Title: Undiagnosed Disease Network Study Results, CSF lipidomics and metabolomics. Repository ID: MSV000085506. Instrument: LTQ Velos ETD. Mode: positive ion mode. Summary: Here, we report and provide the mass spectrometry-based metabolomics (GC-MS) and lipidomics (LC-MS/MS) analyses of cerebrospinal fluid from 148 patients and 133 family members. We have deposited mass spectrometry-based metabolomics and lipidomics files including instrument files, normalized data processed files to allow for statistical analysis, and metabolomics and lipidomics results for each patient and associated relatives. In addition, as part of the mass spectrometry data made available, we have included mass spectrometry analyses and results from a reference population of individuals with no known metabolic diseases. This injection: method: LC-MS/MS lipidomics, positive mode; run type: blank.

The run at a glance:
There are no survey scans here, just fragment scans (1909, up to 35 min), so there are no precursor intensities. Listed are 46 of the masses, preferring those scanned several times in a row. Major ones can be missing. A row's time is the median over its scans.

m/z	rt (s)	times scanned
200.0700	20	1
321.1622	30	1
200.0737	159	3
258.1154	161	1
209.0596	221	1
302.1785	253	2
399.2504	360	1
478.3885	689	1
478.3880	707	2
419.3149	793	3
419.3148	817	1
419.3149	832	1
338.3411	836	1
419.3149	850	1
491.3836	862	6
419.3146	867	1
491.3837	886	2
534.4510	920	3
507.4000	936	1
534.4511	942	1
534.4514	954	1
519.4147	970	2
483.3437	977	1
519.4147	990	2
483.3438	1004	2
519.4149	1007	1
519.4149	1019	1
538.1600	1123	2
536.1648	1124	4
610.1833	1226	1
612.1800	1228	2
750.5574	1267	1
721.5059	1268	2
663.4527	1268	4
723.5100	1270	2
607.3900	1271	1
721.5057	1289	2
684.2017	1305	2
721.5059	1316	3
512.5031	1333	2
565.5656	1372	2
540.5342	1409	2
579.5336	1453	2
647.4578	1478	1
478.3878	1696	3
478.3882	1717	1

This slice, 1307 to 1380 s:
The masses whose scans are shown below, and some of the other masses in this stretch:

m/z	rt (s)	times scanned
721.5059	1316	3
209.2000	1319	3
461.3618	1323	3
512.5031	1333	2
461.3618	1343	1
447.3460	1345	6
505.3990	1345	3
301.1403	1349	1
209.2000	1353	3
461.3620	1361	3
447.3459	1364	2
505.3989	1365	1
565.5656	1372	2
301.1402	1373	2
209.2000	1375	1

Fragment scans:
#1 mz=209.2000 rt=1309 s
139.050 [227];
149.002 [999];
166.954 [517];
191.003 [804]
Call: Tentative composition C13H25N2+. A better scan would help confirm this. Some main peaks are unassigned, so the spectrum may be mixed.

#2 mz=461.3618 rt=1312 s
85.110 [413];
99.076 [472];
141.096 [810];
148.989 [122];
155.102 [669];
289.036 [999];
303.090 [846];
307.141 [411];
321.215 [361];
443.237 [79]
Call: Composition C29H49O4+; not identified further. A better scan would help confirm this. Some main peaks are unassigned, so the spectrum may be mixed.

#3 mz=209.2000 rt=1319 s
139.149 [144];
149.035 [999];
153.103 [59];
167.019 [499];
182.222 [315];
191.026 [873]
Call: Tentative composition C13H25N2+. A better scan would help confirm this. Some main peaks are unassigned, so the spectrum may be mixed.

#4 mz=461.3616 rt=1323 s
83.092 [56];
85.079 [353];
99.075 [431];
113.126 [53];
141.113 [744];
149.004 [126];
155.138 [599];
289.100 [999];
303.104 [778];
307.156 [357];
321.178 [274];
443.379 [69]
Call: Tentative composition C29H49O4+. A better scan would help confirm this. Some main peaks are unassigned, so the spectrum may be mixed.

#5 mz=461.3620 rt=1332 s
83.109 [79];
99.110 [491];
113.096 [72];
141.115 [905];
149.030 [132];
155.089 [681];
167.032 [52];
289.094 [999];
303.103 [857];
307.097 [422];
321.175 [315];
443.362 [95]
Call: Tentative composition C29H49O4+. A better scan would help confirm this. Some main peaks are unassigned, so the spectrum may be mixed.

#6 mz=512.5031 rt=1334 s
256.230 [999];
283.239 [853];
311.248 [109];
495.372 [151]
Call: Composition C32H66NO3+; not identified further. A better scan would help confirm this.

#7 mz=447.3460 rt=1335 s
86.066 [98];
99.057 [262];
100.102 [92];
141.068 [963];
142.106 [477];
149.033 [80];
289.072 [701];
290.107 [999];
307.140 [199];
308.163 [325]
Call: Tentative composition C28H47O4+. A better scan would help confirm this. Some main peaks are unassigned, so the spectrum may be mixed.

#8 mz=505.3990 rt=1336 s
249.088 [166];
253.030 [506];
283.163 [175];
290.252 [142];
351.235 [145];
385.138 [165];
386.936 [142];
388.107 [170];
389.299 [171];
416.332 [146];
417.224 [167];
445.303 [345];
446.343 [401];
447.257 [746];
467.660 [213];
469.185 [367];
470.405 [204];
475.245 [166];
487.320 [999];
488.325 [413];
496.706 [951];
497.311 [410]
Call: Tentative composition C30H53N2O4+. A better scan would help confirm this.

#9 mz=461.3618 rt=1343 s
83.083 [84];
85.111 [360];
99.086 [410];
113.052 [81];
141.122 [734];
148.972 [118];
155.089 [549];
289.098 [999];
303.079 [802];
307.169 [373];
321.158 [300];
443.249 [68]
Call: Tentative composition C29H49O4+. A better scan would help confirm this. Some main peaks are unassigned, so the spectrum may be mixed.

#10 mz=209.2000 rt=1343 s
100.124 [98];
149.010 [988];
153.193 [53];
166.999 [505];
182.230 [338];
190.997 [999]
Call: Tentative composition C13H25N2+. A better scan would help confirm this. Some main peaks are unassigned, so the spectrum may be mixed.

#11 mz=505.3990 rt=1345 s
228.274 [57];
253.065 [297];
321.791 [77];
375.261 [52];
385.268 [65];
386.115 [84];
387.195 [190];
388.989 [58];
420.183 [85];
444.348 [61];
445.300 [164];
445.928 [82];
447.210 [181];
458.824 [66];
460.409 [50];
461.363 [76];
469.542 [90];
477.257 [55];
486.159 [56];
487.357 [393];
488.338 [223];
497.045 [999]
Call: Tentative composition C30H53N2O4+. A better scan would help confirm this.

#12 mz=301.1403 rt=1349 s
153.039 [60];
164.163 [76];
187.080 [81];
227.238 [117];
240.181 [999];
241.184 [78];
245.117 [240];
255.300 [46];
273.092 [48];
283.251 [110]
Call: Tentative composition C16H22NaO4+. Another ion of the same compound would help confirm this.

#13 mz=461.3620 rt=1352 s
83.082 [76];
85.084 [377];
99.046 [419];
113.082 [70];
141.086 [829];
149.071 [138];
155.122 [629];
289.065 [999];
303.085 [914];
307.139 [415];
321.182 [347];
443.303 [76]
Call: Tentative composition C29H49O4+. A better scan would help confirm this. Some main peaks are unassigned, so the spectrum may be mixed.

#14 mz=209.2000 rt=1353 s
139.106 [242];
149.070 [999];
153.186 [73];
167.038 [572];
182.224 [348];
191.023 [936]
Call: Tentative composition C13H25N2+. A better scan would help confirm this. Some main peaks are unassigned, so the spectrum may be mixed.

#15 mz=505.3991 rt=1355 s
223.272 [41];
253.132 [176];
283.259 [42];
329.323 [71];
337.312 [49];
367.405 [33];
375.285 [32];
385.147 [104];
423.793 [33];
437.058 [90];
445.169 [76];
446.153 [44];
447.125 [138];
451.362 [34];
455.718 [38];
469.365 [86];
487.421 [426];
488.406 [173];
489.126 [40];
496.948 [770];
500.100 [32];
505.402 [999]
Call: Tentative composition C30H53N2O4+. A better scan would help confirm this.

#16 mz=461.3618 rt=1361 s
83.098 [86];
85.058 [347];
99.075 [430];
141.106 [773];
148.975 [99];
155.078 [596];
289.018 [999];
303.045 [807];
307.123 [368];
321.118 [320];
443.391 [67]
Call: Tentative composition C29H49O4+. A better scan would help confirm this. Some main peaks are unassigned, so the spectrum may be mixed.

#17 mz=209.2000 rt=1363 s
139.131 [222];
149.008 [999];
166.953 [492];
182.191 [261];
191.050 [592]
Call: Tentative composition C13H25N2+. A better scan would help confirm this. Some main peaks are unassigned, so the spectrum may be mixed.

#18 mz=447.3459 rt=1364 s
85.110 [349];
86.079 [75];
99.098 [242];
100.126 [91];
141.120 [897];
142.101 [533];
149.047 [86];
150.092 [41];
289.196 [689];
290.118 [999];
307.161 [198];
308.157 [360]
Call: Tentative composition C28H47O4+. A better scan would help confirm this. Some main peaks are unassigned, so the spectrum may be mixed.

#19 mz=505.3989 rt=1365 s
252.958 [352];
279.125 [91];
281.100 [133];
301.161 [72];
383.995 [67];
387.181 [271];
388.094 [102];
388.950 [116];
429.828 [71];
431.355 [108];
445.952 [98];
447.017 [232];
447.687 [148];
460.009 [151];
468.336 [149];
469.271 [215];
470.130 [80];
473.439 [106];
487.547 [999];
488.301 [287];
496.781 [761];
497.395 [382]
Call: Tentative composition C30H53N2O4+. A better scan would help confirm this. Some main peaks are unassigned, so the spectrum may be mixed.

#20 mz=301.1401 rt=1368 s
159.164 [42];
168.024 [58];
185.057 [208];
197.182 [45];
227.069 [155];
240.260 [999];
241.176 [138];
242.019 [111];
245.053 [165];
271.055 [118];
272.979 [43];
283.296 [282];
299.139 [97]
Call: Composition C16H22NaO4+; not identified further. Another ion of the same compound would help confirm this.

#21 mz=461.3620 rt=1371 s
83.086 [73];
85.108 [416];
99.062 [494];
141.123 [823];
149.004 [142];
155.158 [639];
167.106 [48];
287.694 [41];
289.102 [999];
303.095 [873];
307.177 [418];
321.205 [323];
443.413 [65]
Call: Composition C29H49O4+; not identified further. A better scan would help confirm this. Some main peaks are unassigned, so the spectrum may be mixed.

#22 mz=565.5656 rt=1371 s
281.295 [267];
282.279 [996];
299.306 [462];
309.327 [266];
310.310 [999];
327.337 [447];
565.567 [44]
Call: [M+H]+ of C36H72N2O2; probably N-[2-(hexadecanoylamino)ethyl]octadecanamide, CCCCCCCCCCCCCCCCCC(=O)NCCNC(=O)CCCCCCCCCCCCCCC or a near isomer. Confidence 0.73. Likely class: Fatty Acyls.
Peaks: m/z 565.567 precursor | m/z 327.337 C20H43N2O+ | m/z 310.310 C20H40NO+ | m/z 309.327 C20H41N2+ | m/z 299.306 C18H39N2O+ | m/z 282.279 C18H36NO+ | m/z 281.295 C18H37N2+

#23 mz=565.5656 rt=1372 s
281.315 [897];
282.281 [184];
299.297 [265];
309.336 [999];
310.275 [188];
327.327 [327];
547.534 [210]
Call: Composition C36H73N2O2+; not identified further. A better scan would help confirm this. Some main peaks are unassigned, so the spectrum may be mixed.

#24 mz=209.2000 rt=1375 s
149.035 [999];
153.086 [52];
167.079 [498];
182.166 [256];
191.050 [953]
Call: Tentative composition C13H25N2+. A better scan would help confirm this. Some main peaks are unassigned, so the spectrum may be mixed.

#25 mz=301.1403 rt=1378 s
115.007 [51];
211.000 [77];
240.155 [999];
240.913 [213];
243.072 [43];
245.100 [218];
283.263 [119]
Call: Composition C16H22NaO4+; not identified further. Another ion of the same compound would help confirm this.

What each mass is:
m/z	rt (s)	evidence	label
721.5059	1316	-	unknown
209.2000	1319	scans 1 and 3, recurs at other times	tentatively C13H25N2+ (the spectrum may be mixed) (perhaps background, or a peak's tail)
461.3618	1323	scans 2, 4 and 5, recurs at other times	probably C29H49O4+ (the spectrum may be mixed) (perhaps background, or a peak's tail)
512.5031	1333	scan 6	probably C32H66NO3+
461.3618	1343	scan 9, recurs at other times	tentatively C29H49O4+ (the spectrum may be mixed) (perhaps background, or a peak's tail)
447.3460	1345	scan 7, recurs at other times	tentatively C28H47O4+ (the spectrum may be mixed) (perhaps background, or a peak's tail)
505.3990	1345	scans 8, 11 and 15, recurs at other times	tentatively C30H53N2O4+ (perhaps background, or a peak's tail)
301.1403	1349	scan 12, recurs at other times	tentatively C16H22NaO4+ (perhaps background, or a peak's tail)
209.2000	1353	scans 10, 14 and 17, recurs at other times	tentatively C13H25N2+ (the spectrum may be mixed) (perhaps background, or a peak's tail)
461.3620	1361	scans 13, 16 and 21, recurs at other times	tentatively C29H49O4+ (the spectrum may be mixed) (perhaps background, or a peak's tail)
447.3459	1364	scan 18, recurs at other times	tentatively C28H47O4+ (the spectrum may be mixed) (perhaps background, or a peak's tail)
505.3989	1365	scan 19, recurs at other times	tentatively C30H53N2O4+ (the spectrum may be mixed) (perhaps background, or a peak's tail)
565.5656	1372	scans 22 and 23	likely N-[2-(hexadecanoylamino)ethyl]octadecanamide or an isomer, C36H72N2O2 [M+H]+, usually a lab contaminant
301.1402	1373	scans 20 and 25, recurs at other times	probably C16H22NaO4+ (perhaps background, or a peak's tail)
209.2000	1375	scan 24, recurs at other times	tentatively C13H25N2+ (the spectrum may be mixed) (perhaps background, or a peak's tail)